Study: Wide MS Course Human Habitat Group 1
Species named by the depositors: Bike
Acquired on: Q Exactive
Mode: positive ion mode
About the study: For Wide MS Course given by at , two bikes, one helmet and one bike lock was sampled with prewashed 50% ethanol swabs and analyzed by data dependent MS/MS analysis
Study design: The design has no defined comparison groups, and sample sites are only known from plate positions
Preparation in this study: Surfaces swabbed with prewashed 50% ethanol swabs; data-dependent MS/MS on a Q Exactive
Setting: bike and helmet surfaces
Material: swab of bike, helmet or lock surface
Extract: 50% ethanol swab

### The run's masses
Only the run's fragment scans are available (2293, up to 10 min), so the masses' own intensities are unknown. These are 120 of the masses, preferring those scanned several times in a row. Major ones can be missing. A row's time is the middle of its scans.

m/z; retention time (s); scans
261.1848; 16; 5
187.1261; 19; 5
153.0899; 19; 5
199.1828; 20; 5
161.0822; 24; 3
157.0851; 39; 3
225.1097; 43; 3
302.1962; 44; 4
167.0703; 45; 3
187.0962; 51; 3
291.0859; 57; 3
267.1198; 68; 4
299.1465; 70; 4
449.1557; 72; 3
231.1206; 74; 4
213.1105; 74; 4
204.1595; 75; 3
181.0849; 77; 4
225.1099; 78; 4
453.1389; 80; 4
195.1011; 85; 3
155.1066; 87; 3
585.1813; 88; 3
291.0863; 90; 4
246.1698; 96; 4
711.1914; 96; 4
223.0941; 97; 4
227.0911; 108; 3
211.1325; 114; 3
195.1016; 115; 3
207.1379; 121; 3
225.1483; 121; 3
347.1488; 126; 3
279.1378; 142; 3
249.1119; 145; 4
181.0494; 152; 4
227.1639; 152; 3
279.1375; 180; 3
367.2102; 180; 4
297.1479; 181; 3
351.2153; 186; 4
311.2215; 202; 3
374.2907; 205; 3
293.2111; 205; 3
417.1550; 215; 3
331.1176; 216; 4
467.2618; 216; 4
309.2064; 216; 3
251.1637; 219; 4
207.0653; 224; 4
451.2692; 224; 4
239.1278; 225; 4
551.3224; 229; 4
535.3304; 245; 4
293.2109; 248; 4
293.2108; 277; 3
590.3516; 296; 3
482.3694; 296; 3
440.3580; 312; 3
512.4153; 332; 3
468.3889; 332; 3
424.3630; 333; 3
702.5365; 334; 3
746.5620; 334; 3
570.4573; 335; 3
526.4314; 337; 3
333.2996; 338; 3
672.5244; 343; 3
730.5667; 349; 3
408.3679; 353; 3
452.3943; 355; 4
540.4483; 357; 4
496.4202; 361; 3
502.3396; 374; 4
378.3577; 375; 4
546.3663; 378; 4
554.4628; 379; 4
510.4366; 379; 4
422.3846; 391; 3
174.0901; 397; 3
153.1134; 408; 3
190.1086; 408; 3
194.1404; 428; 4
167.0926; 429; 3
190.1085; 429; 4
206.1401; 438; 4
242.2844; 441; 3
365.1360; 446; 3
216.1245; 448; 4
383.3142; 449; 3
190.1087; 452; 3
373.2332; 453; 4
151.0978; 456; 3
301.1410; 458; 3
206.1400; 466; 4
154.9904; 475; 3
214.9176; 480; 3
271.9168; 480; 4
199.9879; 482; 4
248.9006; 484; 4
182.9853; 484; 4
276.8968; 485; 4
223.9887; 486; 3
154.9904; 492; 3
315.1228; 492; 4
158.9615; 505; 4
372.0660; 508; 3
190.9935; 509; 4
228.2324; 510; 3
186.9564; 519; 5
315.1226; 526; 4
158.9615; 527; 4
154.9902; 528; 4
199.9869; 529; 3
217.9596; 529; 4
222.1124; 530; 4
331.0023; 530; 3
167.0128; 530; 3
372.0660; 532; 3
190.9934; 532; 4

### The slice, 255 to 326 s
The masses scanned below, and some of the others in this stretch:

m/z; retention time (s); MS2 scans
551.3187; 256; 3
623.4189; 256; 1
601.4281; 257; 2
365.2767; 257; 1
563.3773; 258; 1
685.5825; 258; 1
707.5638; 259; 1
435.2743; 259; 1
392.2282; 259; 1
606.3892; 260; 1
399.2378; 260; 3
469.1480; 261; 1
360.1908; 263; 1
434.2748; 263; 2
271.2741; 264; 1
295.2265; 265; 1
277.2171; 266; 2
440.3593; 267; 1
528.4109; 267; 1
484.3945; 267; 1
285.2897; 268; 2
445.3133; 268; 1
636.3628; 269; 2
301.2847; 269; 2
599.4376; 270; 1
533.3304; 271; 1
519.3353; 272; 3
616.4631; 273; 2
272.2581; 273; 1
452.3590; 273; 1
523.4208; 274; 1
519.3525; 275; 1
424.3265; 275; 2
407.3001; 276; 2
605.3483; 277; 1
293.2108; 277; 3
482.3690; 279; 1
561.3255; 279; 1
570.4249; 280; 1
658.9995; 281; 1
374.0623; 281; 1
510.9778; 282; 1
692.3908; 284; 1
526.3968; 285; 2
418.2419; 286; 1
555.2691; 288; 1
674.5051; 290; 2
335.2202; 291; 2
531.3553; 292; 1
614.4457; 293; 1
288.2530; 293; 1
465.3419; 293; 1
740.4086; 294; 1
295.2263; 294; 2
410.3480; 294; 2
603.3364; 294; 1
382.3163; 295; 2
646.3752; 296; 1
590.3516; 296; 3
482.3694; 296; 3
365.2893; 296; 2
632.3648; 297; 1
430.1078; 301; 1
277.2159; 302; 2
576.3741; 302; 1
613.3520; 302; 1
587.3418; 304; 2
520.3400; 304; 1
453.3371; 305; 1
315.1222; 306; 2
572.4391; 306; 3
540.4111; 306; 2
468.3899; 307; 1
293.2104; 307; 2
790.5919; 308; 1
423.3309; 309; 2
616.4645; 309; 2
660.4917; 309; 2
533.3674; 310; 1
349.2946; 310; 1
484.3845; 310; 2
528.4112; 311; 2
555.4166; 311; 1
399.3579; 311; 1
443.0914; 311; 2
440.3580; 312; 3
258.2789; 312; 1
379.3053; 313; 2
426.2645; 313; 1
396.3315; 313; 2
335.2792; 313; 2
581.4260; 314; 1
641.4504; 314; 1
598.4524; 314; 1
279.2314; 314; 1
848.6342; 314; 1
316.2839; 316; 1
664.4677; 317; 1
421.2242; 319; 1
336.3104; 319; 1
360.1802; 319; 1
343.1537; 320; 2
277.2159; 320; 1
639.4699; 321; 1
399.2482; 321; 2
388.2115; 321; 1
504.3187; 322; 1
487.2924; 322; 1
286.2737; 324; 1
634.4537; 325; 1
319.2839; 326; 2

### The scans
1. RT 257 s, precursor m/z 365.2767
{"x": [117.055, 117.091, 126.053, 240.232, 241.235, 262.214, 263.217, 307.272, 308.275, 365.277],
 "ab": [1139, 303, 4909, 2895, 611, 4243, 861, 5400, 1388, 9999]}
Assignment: [M+Na]+ of C19H38N2O3; probably Lauramidopropyl betaine, CCCCCCCCCCCC(=O)NCCC[N+](C)(C)CC(=O)[O-] or a near isomer.
Peaks:
  117.055: C5H9O3+
  117.091: C6H13O2+
  126.053: C4H9NNaO2+
  240.232: C15H30NO+
  262.214: C15H29NNaO+
  307.272: C17H36N2NaO+
  365.277: C19H38N2NaO3+ (precursor)

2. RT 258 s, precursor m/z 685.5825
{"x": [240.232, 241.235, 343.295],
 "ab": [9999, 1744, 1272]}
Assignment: Composition C38H77N4O6+; not identified further.
Peaks:
  240.232: C15H30NO+
  343.295: C19H39N2O3+

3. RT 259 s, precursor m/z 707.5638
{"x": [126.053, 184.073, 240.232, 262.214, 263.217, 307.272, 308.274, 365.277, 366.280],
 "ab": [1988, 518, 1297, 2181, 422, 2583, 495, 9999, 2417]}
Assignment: Elutes with scan 1, and together they fit one molecule, C19H38N2O3, as [M+Na]+ there and [2M+Na]+ here. That would make the ion C38H76N4NaO6+.
Peaks:
  126.053: C4H9NNaO2+
  240.232: C15H30NO+
  262.214: C15H29NNaO+

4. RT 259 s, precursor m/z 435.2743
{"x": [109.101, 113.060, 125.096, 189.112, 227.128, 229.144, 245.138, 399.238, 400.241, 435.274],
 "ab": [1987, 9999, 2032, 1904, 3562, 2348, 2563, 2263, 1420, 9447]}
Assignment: Formula only (level 4): ion C25H39O6+; adduct uncertain.
Peaks:
  109.101: C8H13+
  113.060: C6H9O2+
  125.096: C8H13O+
  189.112: C9H17O4+
  227.128: C12H19O4+
  229.144: C12H21O4+
  245.138: C12H21O5+
  435.274: C25H39O6+ (precursor)

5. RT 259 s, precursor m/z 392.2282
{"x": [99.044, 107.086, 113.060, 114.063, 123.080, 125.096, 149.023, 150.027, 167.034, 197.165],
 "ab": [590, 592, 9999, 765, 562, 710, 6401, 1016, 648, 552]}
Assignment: By mass alone: 125.096 C8H13O+, 113.060 C6H9O2+, 107.086 C8H11+, 99.044 C5H7O2+. No confident formula. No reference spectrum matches.

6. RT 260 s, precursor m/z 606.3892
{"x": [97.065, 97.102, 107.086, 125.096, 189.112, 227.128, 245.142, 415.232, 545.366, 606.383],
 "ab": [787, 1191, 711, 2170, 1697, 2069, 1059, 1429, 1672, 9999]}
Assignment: By mass alone: 125.096 C8H13O+, 107.086 C8H11+, 97.102 C7H13+, 97.065 C6H9O+. No confident formula. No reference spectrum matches.

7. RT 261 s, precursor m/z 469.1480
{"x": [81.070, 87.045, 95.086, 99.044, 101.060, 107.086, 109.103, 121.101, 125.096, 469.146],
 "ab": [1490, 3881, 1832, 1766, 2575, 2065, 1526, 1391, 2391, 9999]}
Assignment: Level 4: C23H26O9 | [M+Na]+.
Peaks:
  81.070: C6H9+
  87.045: C4H7O2+
  95.086: C7H11+
  99.044: C5H7O2+
  101.060: C5H9O2+
  107.086: C8H11+
  121.101: C9H13+
  125.096: C8H13O+
  469.146: C23H26NaO9+ (precursor)

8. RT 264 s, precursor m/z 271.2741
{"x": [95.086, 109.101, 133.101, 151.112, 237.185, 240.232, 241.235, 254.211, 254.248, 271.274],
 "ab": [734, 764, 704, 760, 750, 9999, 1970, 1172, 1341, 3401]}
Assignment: Ion C16H35N2O+, likely [M+H]+ of C16H34N2O; structure open.
Structure candidates for C16H34N2O [M+H]+, most likely first:
  N-[3-(methylamino)propyl]dodecanamide, CCCCCCCCCCCC(=O)NCCCNC 0.25
  something else 0.75
Peaks:
  95.086: C7H11+
  109.101: C8H13+
  133.101: C10H13+
  240.232: C15H30NO+
  254.248: C16H32NO+
  271.274: C16H35N2O+ (precursor)

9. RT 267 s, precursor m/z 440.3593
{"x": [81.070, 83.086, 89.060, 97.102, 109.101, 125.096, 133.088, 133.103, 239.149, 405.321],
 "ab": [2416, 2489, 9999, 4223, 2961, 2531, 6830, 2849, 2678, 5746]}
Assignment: By mass alone: 125.096 C8H13O+, 109.101 C8H13+, 97.102 C7H13+, 89.060 C4H9O2+, 83.086 C6H11+, 81.070 C6H9+. No confident formula. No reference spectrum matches.

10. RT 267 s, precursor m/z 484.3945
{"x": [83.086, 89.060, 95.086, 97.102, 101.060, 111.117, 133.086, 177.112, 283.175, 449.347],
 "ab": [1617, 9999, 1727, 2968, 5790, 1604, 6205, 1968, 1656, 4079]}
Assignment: By mass alone: 133.086 C6H13O3+, 111.117 C8H15+, 101.060 C5H9O2+, 97.102 C7H13+, 95.086 C7H11+, 89.060 C4H9O2+, 83.086 C6H11+. No confident formula. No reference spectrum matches.

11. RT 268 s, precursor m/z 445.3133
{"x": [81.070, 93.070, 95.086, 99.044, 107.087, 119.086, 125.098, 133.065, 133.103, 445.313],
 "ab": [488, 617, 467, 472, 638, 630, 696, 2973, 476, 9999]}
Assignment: By mass alone: 119.086 C9H11+, 99.044 C5H7O2+, 95.086 C7H11+, 93.070 C7H9+, 81.070 C6H9+. Tentative formulas, best first: C22H46NaO7+, score 0.10. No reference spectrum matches.

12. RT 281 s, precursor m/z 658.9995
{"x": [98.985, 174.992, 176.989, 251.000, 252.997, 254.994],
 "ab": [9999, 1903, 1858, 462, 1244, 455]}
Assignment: Tentative formulas, best first: C15H21N2O23P2+, score 0.09. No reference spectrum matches.

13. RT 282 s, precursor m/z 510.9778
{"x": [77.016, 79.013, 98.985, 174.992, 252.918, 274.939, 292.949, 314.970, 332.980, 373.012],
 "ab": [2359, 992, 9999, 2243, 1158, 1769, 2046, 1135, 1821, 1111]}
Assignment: Reads as inorganic or metal-containing ion.

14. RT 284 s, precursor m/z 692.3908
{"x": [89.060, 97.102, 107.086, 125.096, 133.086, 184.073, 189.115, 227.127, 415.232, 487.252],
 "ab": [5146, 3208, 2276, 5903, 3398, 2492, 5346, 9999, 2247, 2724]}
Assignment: By mass alone: 133.086 C6H13O3+, 125.096 C8H13O+, 107.086 C8H11+, 97.102 C7H13+, 89.060 C4H9O2+. No confident formula. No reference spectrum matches.

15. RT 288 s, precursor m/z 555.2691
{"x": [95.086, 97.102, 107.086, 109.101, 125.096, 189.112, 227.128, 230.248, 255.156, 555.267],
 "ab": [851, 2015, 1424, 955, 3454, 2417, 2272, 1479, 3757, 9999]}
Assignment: By mass alone: 125.096 C8H13O+, 109.101 C8H13+, 107.086 C8H11+, 97.102 C7H13+, 95.086 C7H11+. No confident formula. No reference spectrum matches.

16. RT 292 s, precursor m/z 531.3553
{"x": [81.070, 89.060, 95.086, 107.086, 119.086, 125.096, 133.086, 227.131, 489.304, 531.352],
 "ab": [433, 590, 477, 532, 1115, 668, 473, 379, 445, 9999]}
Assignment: By mass alone: 133.086 C6H13O3+, 125.096 C8H13O+, 119.086 C9H11+, 107.086 C8H11+, 95.086 C7H11+, 89.060 C4H9O2+, 81.070 C6H9+. No confident formula. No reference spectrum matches.

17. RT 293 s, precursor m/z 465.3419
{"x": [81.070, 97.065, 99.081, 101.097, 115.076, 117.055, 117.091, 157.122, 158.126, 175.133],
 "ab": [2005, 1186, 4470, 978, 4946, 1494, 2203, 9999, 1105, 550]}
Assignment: Ion C24H49O8+, likely [M+H]+ of C24H48O8; structure open.
Structure candidates for C24H48O8 [M+H]+, most likely first:
  C=CCOCC(C)OCC(C)OCC(C)OCC(C)OCC(C)OCC(C)OCC(C)O (in silico) 0.16
  CCC(C)(C)C(=O)OCC(C)OCC(C)OCC(C)OCC(C)OCC(C)OCC(C)O 0.03
  something else 0.81
Peaks:
  81.070: C6H9+
  97.065: C6H9O+
  99.081: C6H11O+
  101.097: C6H13O+
  115.076: C6H11O2+
  117.055: C5H9O3+
  117.091: C6H13O2+
  157.122: C9H17O2+
  175.133: C9H19O3+

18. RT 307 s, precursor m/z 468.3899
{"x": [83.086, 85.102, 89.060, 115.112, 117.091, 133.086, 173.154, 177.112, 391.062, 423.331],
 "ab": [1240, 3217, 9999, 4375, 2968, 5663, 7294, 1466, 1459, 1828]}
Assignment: Tentative composition C24H54NO7+. This spectrum alone may not be enough to confirm it.
Peaks:
  83.086: C6H11+
  85.102: C6H13+
  115.112: C7H15O+
  117.091: C6H13O2+
  173.154: C10H21O2+
  423.331: C22H47O7+

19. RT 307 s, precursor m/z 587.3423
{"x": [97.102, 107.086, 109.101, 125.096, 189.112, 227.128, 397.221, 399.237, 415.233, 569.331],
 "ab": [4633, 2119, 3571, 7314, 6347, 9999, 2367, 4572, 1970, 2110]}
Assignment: Tentative composition C30H51O11+.
Peaks:
  97.102: C7H13+
  107.086: C8H11+
  109.101: C8H13+
  125.096: C8H13O+
  189.112: C9H17O4+
  227.128: C12H19O4+
  397.221: C21H33O7+
  399.237: C21H35O7+
  415.233: C21H35O8+
  569.331: C30H49O10+

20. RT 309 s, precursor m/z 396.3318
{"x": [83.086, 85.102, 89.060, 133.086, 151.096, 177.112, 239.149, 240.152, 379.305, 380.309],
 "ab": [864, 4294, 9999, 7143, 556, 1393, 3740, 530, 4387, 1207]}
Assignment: Tentatively 2-[2-[2-[2-(2-decoxyethoxy)ethoxy]ethoxy]ethoxy]ethanol, CCCCCCCCCCOCCOCCOCCOCCOCCO or a related isomer (C20H42O6, [M+NH4]+). Likely class: Organooxygen compounds.
Peaks:
  83.086: C6H11+
  85.102: C6H13+
  89.060: C4H9O2+
  133.086: C6H13O3+
  151.096: C6H15O4+
  177.112: C8H17O4+
  239.149: C10H23O6+
  379.305: C20H43O6+

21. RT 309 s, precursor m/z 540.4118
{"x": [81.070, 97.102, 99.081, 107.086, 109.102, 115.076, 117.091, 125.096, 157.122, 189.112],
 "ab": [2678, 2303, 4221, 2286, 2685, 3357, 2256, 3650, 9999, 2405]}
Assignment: Tentative composition C27H58NO9+. This spectrum alone may not be enough to confirm it.
Structure candidates for C27H54O9 [M+NH4]+, most likely first:
  CCCCCCCCCCCC(=O)OCCOCCOCCOCCOCCOCCOCCOC 0.21
  something else 0.79
Peaks:
  81.070: C6H9+
  97.102: C7H13+
  99.081: C6H11O+
  107.086: C8H11+
  109.102: C8H13+
  115.076: C6H11O2+
  117.091: C6H13O2+
  125.096: C8H13O+
  157.122: C9H17O2+
  189.112: C9H17O4+

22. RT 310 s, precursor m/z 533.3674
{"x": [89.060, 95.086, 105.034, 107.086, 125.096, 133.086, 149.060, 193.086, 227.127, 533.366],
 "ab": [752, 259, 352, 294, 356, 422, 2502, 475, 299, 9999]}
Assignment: By mass alone: 133.086 C6H13O3+, 125.096 C8H13O+, 107.086 C8H11+, 95.086 C7H11+, 89.060 C4H9O2+. No confident formula. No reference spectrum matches.

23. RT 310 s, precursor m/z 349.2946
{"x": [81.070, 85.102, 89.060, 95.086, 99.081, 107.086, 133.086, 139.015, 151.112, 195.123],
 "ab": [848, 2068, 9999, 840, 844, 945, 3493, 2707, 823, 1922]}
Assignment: Tentatively 2-[2-[2-(2-undecoxyethoxy)ethoxy]ethoxy]ethanol, CCCCCCCCCCCOCCOCCOCCOCCO or a related isomer (C19H40O5, [M+H]+). Likely class: Organooxygen compounds.
Peaks:
  81.070: C6H9+
  85.102: C6H13+
  95.086: C7H11+
  99.081: C6H11O+
  107.086: C8H11+
  151.112: C10H15O+
  195.123: C8H19O5+

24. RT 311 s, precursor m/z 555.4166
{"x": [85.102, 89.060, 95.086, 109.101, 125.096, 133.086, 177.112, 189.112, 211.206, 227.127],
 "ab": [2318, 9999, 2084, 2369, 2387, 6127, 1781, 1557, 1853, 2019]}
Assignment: By mass alone: 133.086 C6H13O3+, 125.096 C8H13O+, 109.101 C8H13+, 95.086 C7H11+, 89.060 C4H9O2+, 85.102 C6H13+. No confident formula. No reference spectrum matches.

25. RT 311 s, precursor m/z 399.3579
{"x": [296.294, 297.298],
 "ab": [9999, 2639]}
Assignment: [M+H]+ of C23H46N2O3; probably pendecamaine, CCCCCCCCCCCCCCCC(=O)NCCC[N+](C)(C)CC(=O)[O-] or a near isomer. Likely class: Carboxylic acids and derivatives.
Peaks:
  296.294: C19H38NO+

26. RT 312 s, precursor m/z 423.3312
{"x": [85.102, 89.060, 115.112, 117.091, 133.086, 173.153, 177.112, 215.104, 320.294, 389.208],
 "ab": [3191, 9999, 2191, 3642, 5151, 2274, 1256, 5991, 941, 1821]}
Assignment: Ion C22H47O7+, likely [M+H]+ of C22H46O7; structure open. Likely class: Organooxygen compounds.
Peaks:
  85.102: C6H13+
  89.060: C4H9O2+
  115.112: C7H15O+
  117.091: C6H13O2+
  133.086: C6H13O3+
  173.153: C10H21O2+
  177.112: C8H17O4+

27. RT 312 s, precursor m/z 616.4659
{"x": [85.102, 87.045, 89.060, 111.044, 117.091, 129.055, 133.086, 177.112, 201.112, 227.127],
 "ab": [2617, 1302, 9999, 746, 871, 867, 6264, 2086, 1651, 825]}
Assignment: Tentatively CCCCCCCCCCOCCOCCOCCOCCOCCOCCOCCOCCOCCOCCO or a related isomer (C30H62O11, [M+NH4]+). Likely class: Organooxygen compounds.
Peaks:
  85.102: C6H13+
  87.045: C4H7O2+
  89.060: C4H9O2+
  111.044: C6H7O2+
  117.091: C6H13O2+
  129.055: C6H9O3+
  133.086: C6H13O3+
  177.112: C8H17O4+
  201.112: C10H17O4+
  227.127: C12H19O4+

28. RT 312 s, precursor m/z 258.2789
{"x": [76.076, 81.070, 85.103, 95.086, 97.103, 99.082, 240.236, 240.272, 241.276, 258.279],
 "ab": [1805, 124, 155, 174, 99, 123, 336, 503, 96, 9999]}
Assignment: Ion C16H36NO+, likely [M+H]+ of C16H35NO; structure open. A better scan would help confirm this.
Structure candidates for C16H35NO [M+H]+, most likely first:
  1-aminohexadecan-2-ol, CCCCCCCCCCCCCCC(O)CN 0.27
  something else 0.73
Peaks:
  76.076: C3H10NO+
  81.070: C6H9+
  95.086: C7H11+
  258.279: C16H36NO+ (precursor)

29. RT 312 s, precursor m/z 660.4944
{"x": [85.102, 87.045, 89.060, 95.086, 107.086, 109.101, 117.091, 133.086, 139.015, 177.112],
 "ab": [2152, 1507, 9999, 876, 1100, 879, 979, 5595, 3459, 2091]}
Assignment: By mass alone: 133.086 C6H13O3+, 117.091 C6H13O2+, 109.101 C8H13+, 107.086 C8H11+, 95.086 C7H11+, 89.060 C4H9O2+, 87.045 C4H7O2+, 85.102 C6H13+. No confident formula. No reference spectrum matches.

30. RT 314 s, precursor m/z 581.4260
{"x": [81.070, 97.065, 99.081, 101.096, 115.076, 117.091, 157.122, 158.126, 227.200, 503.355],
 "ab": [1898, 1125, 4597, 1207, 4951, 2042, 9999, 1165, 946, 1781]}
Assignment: Ion C30H61O10+, likely [M+H]+ of C30H60O10; structure open.
Structure candidates for C30H60O10 [M+H]+, most likely first:
  C=CCOCC(C)OCC(C)OCC(C)OCC(C)OCC(C)OCC(C)OCC(C)OCC(C)OCC(C)O (in silico) 0.06
  1,5,9,13,17,21,25,29,33,37-decaoxacyclotetracontane, C1COCCCOCCCOCCCOCCCOCCCOCCCOCCCOCCCOCCCOC1 0.05
  something else 0.89
Peaks:
  81.070: C6H9+
  97.065: C6H9O+
  99.081: C6H11O+
  101.096: C6H13O+
  115.076: C6H11O2+
  117.091: C6H13O2+
  157.122: C9H17O2+
  227.200: C14H27O2+

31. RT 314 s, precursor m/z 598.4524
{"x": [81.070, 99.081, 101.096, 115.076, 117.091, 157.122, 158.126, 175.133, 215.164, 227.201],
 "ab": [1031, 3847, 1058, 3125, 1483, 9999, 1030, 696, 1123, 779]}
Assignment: Elutes with scan 30, and the two masses fit one molecule, C30H60O10, as [M+H]+ there and [M+NH4]+ here. The ion is then C30H64NO10+.
Structure candidates for C30H60O10 [M+NH4]+, most likely first:
  C=CCOCC(C)OCC(C)OCC(C)OCC(C)OCC(C)OCC(C)OCC(C)OCC(C)OCC(C)O (in silico) 0.16
  C=CCOC(C)COC(C)COC(C)COC(C)COC(C)COC(C)COC(C)COC(C)COC(C)CO (in silico) 0.04
  1,5,9,13,17,21,25,29,33,37-decaoxacyclotetracontane, C1COCCCOCCCOCCCOCCCOCCCOCCCOCCCOCCCOCCCOC1 0.03
  something else 0.77
Peaks:
  81.070: C6H9+
  99.081: C6H11O+
  101.096: C6H13O+
  115.076: C6H11O2+
  117.091: C6H13O2+
  157.122: C9H17O2+
  175.133: C9H19O3+
  215.164: C12H23O3+
  227.201: C14H27O2+

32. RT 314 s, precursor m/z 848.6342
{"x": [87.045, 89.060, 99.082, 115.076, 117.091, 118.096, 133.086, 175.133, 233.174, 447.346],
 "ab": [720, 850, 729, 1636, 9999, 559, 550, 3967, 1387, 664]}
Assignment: [M+NH4]+ of C42H86O15; best candidate, uncertain: CC(O)COC(C)COC(C)COC(C)COC(C)COC(C)COC(C)COC(C)COC(C)COC(C)COC(C)COC(C)COC(C)COC(C)CO. Likely class: Organooxygen compounds. A better scan would help confirm this.
Structure candidates for C42H86O15 [M+NH4]+, most likely first:
  CC(O)COC(C)COC(C)COC(C)COC(C)COC(C)COC(C)COC(C)COC(C)COC(C)COC(C)COC(C)COC(C)COC(C)CO 0.69
  something else 0.31
Peaks:
  87.045: C4H7O2+
  89.060: C4H9O2+
  115.076: C6H11O2+
  117.091: C6H13O2+
  133.086: C6H13O3+
  175.133: C9H19O3+
  233.174: C12H25O4+
  447.346: C28H47O4+

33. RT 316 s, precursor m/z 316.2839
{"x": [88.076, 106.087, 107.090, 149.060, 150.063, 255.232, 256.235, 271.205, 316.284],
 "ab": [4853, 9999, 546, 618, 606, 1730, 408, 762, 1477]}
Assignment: [M+H]+ of C18H37NO3; probably N,N-bis(2-hydroxyethyl)tetradecanamide, CCCCCCCCCCCCCC(=O)N(CCO)CCO or a near isomer. Likely class: Fatty Acyls.
Peaks:
  88.076: C4H10NO+
  106.087: C4H12NO2+
  255.232: C16H31O2+
  316.284: C18H38NO3+ (precursor)

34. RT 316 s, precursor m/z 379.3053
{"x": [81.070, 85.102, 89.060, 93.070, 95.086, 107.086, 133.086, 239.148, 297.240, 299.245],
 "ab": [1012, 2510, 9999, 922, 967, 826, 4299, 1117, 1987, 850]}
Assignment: Comes out with scan 20, and together they fit one molecule, C20H42O6, as [M+NH4]+ there and [M+H]+ here. Tentatively 2-[2-[2-[2-(2-decoxyethoxy)ethoxy]ethoxy]ethoxy]ethanol, CCCCCCCCCCOCCOCCOCCOCCOCCO or a related isomer (C20H42O6, [M+H]+). Likely class: Organooxygen compounds.
Peaks:
  81.070: C6H9+
  85.102: C6H13+
  89.060: C4H9O2+
  93.070: C7H9+
  95.086: C7H11+
  107.086: C8H11+
  133.086: C6H13O3+
  239.148: C10H23O6+

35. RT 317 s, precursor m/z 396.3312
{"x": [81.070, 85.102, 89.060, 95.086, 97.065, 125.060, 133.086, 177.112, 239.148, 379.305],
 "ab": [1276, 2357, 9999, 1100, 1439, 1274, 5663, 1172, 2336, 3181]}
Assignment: Ion C20H46NO6+, likely [M+NH4]+ of C20H42O6; structure open. Likely class: Organooxygen compounds. A better scan would help confirm this.
Structure candidates for C20H42O6 [M+NH4]+, most likely first:
  2-[2-[2-[2-(2-decoxyethoxy)ethoxy]ethoxy]ethoxy]ethanol, CCCCCCCCCCOCCOCCOCCOCCOCCO 0.36
  CCCCCCC(C)CCOCCOCCOCCOCCOCCO 0.06
  CCC(C)CCCCCCOCCOCCOCCOCCOCCO 0.05
  CC(C)CCCC(C)CCOCCOCCOCCOCCOCCO 0.04
  something else 0.49
Peaks:
  81.070: C6H9+
  85.102: C6H13+
  89.060: C4H9O2+
  95.086: C7H11+
  97.065: C6H9O+
  125.060: C7H9O2+
  133.086: C6H13O3+
  177.112: C8H17O4+
  239.148: C10H23O6+
  379.305: C20H43O6+

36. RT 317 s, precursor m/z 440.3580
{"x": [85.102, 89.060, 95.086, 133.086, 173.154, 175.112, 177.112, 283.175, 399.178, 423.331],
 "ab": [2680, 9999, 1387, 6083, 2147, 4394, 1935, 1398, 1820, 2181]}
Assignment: Elutes with scan 26, and together they fit one molecule, C22H46O7, as [M+H]+ there and [M+NH4]+ here. The ion is then C22H50NO7+.
Structure candidates for C22H46O7 [M+NH4]+, most likely first:
  CCCCCCCCCCOCCOCCOCCOCCOCCOCCO 0.37
  something else 0.63
Peaks:
  85.102: C6H13+
  89.060: C4H9O2+
  95.086: C7H11+
  133.086: C6H13O3+
  173.154: C10H21O2+
  175.112: C12H15O+
  177.112: C8H17O4+
  283.175: C12H27O7+
  423.331: C22H47O7+

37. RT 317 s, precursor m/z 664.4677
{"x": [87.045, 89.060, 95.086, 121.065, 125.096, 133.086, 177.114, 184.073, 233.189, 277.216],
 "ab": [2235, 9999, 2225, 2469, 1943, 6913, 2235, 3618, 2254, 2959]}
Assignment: By mass alone: 133.086 C6H13O3+, 125.096 C8H13O+, 121.065 C8H9O+, 95.086 C7H11+, 89.060 C4H9O2+, 87.045 C4H7O2+. No confident formula. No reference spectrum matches.

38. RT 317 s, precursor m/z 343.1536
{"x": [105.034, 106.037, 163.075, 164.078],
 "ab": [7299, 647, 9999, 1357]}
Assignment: [M+H]+ of C20H22O5; best candidate, uncertain: Di(propylene glycol) dibenzoate, CC(COCC(C)OC(=O)c1ccccc1)OC(=O)c1ccccc1. Likely class: Benzene and substituted derivatives.
Structure candidates for C20H22O5 [M+H]+, most likely first:
  Di(propylene glycol) dibenzoate, CC(COCC(C)OC(=O)c1ccccc1)OC(=O)c1ccccc1 0.61
  2-(2-benzoyloxypropoxy)propyl benzoate, CC(COC(=O)c1ccccc1)OCC(C)OC(=O)c1ccccc1 0.11
  3-(3-benzoyloxypropoxy)propyl benzoate, O=C(OCCCOCCCOC(=O)c1ccccc1)c1ccccc1 0.10
  2-(1-benzoyloxypropan-2-yloxy)propyl benzoate, CC(COC(=O)c1ccccc1)OC(C)COC(=O)c1ccccc1 0.09
  something else 0.09
Peaks:
  105.034: C7H5O+
  163.075: C10H11O2+

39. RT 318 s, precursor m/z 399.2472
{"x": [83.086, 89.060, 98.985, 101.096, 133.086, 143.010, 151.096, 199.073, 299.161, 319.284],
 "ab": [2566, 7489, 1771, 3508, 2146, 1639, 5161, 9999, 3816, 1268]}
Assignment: By mass alone: 133.086 C6H13O3+, 101.096 C6H13O+, 89.060 C4H9O2+, 83.086 C6H11+. No confident formula. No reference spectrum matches.

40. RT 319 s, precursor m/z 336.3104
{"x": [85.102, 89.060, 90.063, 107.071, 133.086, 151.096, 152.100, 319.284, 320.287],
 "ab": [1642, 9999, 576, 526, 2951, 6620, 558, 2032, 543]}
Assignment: [M+NH4]+ of C18H38O4; probably Triethylene Glycol Monododecyl Ether, CCCCCCCCCCCCOCCOCCOCCO or a near isomer. Likely class: Organooxygen compounds.
Peaks:
  85.102: C6H13+
  107.071: C4H11O3+
  151.096: C6H15O4+
  319.284: C18H39O4+

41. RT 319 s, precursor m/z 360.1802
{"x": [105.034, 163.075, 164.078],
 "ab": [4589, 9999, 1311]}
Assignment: Appears at about the same time as scan 38, and the two masses fit one molecule, C20H22O5, as [M+H]+ there and [M+NH4]+ here. [M+NH4]+ of C20H22O5; best candidate, uncertain: Di(propylene glycol) dibenzoate, CC(COCC(C)OC(=O)c1ccccc1)OC(=O)c1ccccc1. Likely class: Benzene and substituted derivatives.
Structure candidates for C20H22O5 [M+NH4]+, most likely first:
  Di(propylene glycol) dibenzoate, CC(COCC(C)OC(=O)c1ccccc1)OC(=O)c1ccccc1 0.63
  2-(2-benzoyloxypropoxy)propyl benzoate, CC(COC(=O)c1ccccc1)OCC(C)OC(=O)c1ccccc1 0.14
  2-(1-benzoyloxypropan-2-yloxy)propyl benzoate, CC(COC(=O)c1ccccc1)OC(C)COC(=O)c1ccccc1 0.06
  3-(3-benzoyloxypropoxy)propyl benzoate, O=C(OCCCOCCCOC(=O)c1ccccc1)c1ccccc1 0.04
  something else 0.13
Peaks:
  105.034: C7H5O+
  163.075: C10H11O2+

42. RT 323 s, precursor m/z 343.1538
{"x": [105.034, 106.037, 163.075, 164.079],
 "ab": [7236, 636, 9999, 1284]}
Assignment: [M+H]+ of C20H22O5; best candidate, uncertain: Di(propylene glycol) dibenzoate, CC(COCC(C)OC(=O)c1ccccc1)OC(=O)c1ccccc1. Likely class: Benzene and substituted derivatives.
Structure candidates for C20H22O5 [M+H]+, most likely first:
  Di(propylene glycol) dibenzoate, CC(COCC(C)OC(=O)c1ccccc1)OC(=O)c1ccccc1 0.61
  2-(2-benzoyloxypropoxy)propyl benzoate, CC(COC(=O)c1ccccc1)OCC(C)OC(=O)c1ccccc1 0.11
  3-(3-benzoyloxypropoxy)propyl benzoate, O=C(OCCCOCCCOC(=O)c1ccccc1)c1ccccc1 0.10
  2-(1-benzoyloxypropan-2-yloxy)propyl benzoate, CC(COC(=O)c1ccccc1)OC(C)COC(=O)c1ccccc1 0.09
  something else 0.09
Peaks:
  105.034: C7H5O+
  163.075: C10H11O2+

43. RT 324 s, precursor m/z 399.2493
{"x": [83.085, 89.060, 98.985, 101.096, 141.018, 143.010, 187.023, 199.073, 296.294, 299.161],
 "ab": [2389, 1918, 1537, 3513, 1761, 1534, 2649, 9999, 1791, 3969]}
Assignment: [M+H]+ of C18H39O7P; best candidate, uncertain: Tri(butoxyethyl)phosphate, CCCCOCCOP(=O)(OCCOCCCC)OCCOCCCC. Likely class: Organic phosphoric acids and derivatives.
Structure candidates for C18H39O7P [M+H]+, most likely first:
  Tri(butoxyethyl)phosphate, CCCCOCCOP(=O)(OCCOCCCC)OCCOCCCC 0.57
  tris[1-(2-methylpropoxy)ethyl] phosphate, CC(C)COC(C)OP(=O)(OC(C)OCC(C)C)OC(C)OCC(C)C 0.08
  something else 0.35
Peaks:
  83.085: C6H11+
  89.060: C4H9O2+
  98.985: H4O4P+
  101.096: C6H13O+
  141.018: C6H5O4+
  143.010: C2H8O5P+
  199.073: C6H16O5P+
  299.161: C12H28O6P+

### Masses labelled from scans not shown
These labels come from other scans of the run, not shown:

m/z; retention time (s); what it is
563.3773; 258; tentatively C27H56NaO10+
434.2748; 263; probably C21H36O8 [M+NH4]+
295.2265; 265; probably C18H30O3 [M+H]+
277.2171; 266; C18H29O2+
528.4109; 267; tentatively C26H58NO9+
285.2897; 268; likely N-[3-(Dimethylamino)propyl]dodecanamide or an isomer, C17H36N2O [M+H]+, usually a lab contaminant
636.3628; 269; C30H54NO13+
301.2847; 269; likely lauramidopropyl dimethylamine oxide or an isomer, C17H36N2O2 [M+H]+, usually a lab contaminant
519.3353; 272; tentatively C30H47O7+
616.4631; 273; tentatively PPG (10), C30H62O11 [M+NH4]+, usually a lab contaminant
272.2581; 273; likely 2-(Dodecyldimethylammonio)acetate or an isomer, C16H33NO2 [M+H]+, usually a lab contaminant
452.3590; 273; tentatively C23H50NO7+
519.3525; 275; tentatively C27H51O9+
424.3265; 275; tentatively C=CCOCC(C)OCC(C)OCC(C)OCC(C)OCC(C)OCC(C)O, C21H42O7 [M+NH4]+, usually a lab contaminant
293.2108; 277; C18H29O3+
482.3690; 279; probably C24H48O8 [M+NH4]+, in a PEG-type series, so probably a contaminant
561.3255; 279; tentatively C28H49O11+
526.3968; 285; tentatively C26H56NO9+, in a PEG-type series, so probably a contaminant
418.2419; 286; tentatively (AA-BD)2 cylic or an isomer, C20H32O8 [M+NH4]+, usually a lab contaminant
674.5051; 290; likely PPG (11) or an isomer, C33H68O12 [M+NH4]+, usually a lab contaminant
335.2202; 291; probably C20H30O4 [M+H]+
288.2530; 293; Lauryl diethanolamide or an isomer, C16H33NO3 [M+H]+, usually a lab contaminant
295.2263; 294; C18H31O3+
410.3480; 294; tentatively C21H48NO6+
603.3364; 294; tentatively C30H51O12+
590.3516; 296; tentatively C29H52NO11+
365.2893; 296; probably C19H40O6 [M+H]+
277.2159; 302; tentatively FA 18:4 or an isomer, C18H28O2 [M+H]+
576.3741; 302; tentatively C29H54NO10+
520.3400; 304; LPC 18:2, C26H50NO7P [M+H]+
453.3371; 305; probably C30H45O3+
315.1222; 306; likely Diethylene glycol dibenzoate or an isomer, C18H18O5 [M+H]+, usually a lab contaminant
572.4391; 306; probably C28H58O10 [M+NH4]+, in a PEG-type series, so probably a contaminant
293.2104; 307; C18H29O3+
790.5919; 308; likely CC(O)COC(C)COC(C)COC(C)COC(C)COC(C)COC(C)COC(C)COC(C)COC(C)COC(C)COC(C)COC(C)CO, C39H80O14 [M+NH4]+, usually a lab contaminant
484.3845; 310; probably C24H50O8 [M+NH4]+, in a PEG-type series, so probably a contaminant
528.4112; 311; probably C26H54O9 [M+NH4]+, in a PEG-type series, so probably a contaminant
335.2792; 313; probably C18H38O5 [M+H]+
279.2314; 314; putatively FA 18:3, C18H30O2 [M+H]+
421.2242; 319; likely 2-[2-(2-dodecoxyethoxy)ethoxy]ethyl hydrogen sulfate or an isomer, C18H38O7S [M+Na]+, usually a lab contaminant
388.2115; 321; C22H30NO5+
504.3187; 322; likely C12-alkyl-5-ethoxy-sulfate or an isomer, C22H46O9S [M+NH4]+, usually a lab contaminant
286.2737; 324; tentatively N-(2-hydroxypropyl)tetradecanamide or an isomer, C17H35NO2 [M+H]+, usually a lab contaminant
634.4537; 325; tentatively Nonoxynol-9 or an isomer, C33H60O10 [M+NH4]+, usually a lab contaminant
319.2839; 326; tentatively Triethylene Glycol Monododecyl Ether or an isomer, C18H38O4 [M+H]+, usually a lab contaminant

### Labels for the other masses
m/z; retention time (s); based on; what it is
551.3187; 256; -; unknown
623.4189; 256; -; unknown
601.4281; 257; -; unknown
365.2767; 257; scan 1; likely Lauramidopropyl betaine or an isomer, C19H38N2O3 [M+Na]+, usually a lab contaminant
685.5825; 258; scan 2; C38H77N4O6+
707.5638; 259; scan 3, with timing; probably [2M+Na]+ of the molecule that gives 365.2767 (likely Lauramidopropyl betaine or an isomer), usually a lab contaminant
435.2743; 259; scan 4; C25H39O6+
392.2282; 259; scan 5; unknown
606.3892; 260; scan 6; unknown
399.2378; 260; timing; probably [M+H-H2O]+ of the molecule that gives 434.2748 (C21H36O8)
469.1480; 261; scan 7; probably C23H26O9 [M+Na]+
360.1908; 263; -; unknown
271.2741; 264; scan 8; probably C16H34N2O [M+H]+
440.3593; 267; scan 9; unknown
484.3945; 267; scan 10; unknown
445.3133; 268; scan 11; unknown
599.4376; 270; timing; probably [M+H]+ of the molecule that gives 616.4631 (tentatively PPG (10)), usually a lab contaminant
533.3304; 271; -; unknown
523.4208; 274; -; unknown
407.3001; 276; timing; probably [M+H]+ of the molecule that gives 424.3265 (tentatively C=CCOCC(C)OCC(C)OCC(C)OCC(C)OCC(C)OCC(C)O), usually a lab contaminant
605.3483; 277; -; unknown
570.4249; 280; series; probably a PEG-type polymer or detergent, in a series 44.026 Da apart in neutral mass
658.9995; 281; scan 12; unknown
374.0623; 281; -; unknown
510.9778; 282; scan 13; probably an inorganic or metal-containing ion
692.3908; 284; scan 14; unknown
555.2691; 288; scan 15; unknown
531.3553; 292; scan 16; unknown
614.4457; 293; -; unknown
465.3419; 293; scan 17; probably C24H48O8 [M+H]+
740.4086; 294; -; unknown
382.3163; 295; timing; probably [M+NH4]+ of the molecule that gives 365.2893 (C19H40O6)
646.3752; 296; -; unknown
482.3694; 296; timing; probably [M+NH4]+ of the molecule that gives 465.3419 (C24H48O8)
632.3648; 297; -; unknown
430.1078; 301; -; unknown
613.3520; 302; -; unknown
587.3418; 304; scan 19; tentatively C30H51O11+
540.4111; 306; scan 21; tentatively C27H58NO9+
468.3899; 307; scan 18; tentatively C24H54NO7+
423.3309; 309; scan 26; probably C22H46O7 [M+H]+
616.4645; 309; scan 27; tentatively CCCCCCCCCCOCCOCCOCCOCCOCCOCCOCCOCCOCCOCCO or an isomer, C30H62O11 [M+NH4]+, usually a lab contaminant
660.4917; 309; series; probably a PEG-type polymer or detergent, in a series 44.026 Da apart in neutral mass
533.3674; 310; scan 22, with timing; probably [M+Na]+ of the molecule that gives 528.4112 (C26H54O9), in a PEG-type series, so probably a contaminant
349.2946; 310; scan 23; tentatively 2-[2-[2-(2-undecoxyethoxy)ethoxy]ethoxy]ethanol or an isomer, C19H40O5 [M+H]+, usually a lab contaminant
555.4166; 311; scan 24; unknown
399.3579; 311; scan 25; likely pendecamaine or an isomer, C23H46N2O3 [M+H]+, usually a lab contaminant
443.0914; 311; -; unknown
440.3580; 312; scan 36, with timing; probably [M+NH4]+ of the molecule that gives 423.3309 (C22H46O7)
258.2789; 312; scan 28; probably C16H35NO [M+H]+
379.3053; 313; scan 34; tentatively 2-[2-[2-[2-(2-decoxyethoxy)ethoxy]ethoxy]ethoxy]ethanol or an isomer, C20H42O6 [M+H]+, usually a lab contaminant
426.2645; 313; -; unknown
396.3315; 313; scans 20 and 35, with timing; probably [M+NH4]+ of the molecule that gives 379.3053 (C20H42O6), usually a lab contaminant
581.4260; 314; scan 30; probably C30H60O10 [M+H]+
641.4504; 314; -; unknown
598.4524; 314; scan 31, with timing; probably [M+NH4]+ of the molecule that gives 581.4260 (C30H60O10)
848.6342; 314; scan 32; tentatively CC(O)COC(C)COC(C)COC(C)COC(C)COC(C)COC(C)COC(C)COC(C)COC(C)COC(C)COC(C)COC(C)COC(C)CO, C42H86O15 [M+NH4]+, usually a lab contaminant
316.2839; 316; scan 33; likely N,N-bis(2-hydroxyethyl)tetradecanamide or an isomer, C18H37NO3 [M+H]+, usually a lab contaminant
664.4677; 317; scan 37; unknown
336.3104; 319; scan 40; likely Triethylene Glycol Monododecyl Ether or an isomer, C18H38O4 [M+NH4]+, usually a lab contaminant
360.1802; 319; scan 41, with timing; probably [M+NH4]+ of the molecule that gives 343.1537 (tentatively Di(propylene glycol) dibenzoate), usually a lab contaminant
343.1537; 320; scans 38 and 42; tentatively Di(propylene glycol) dibenzoate, C20H22O5 [M+H]+, usually a lab contaminant
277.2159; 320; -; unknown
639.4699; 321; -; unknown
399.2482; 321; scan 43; tentatively Tri(butoxyethyl)phosphate, C18H39O7P [M+H]+, usually a lab contaminant
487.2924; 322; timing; probably [M+H]+ of the molecule that gives 504.3187 (likely C12-alkyl-5-ethoxy-sulfate or an isomer), usually a lab contaminant

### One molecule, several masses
- At 257 s, 2 masses probably come from one molecule, likely Lauramidopropyl betaine or an isomer (C19H38N2O3), usually a lab contaminant: 365.2767 [M+Na]+ and 707.5638 [2M+Na]+.
- At 263 s, 2 masses probably come from one molecule, C21H36O8: 434.2748 [M+NH4]+ and 399.2378 [M+H-H2O]+.
- At 273 s, 2 masses probably come from one molecule, tentatively PPG (10) (C30H62O11), usually a lab contaminant: 616.4631 [M+NH4]+ and 599.4376 [M+H]+.
- At 275 s, 2 masses probably come from one molecule, tentatively C=CCOCC(C)OCC(C)OCC(C)OCC(C)OCC(C)OCC(C)O (C21H42O7), usually a lab contaminant: 424.3265 [M+NH4]+ and 407.3001 [M+H]+.
- At 293 s, 2 masses probably come from one molecule, C24H48O8: 465.3419 [M+H]+ and 482.3694 [M+NH4]+.
- At 296 s, 2 masses probably come from one molecule, C19H40O6: 365.2893 [M+H]+ and 382.3163 [M+NH4]+.
- At 309 s, 2 masses probably come from one molecule, C22H46O7: 423.3309 [M+H]+ and 440.3580 [M+NH4]+.
- At 311 s, 2 masses probably come from one molecule, C26H54O9, in a PEG-type series, so probably a contaminant: 528.4112 [M+NH4]+ and 533.3674 [M+Na]+.
- At 313 s, 2 masses probably come from one molecule, tentatively 2-[2-[2-[2-(2-decoxyethoxy)ethoxy]ethoxy]ethoxy]ethanol or an isomer (C20H42O6), usually a lab contaminant: 379.3053 [M+H]+ and 396.3315 [M+NH4]+.
- At 314 s, 2 masses probably come from one molecule, C30H60O10: 581.4260 [M+H]+ and 598.4524 [M+NH4]+.
- At 320 s, 2 masses probably come from one molecule, tentatively Di(propylene glycol) dibenzoate (C20H22O5), usually a lab contaminant: 343.1537 [M+H]+ and 360.1802 [M+NH4]+.
- At 322 s, 2 masses probably come from one molecule, likely C12-alkyl-5-ethoxy-sulfate or an isomer (C22H46O9S), usually a lab contaminant: 504.3187 [M+NH4]+ and 487.2924 [M+H]+.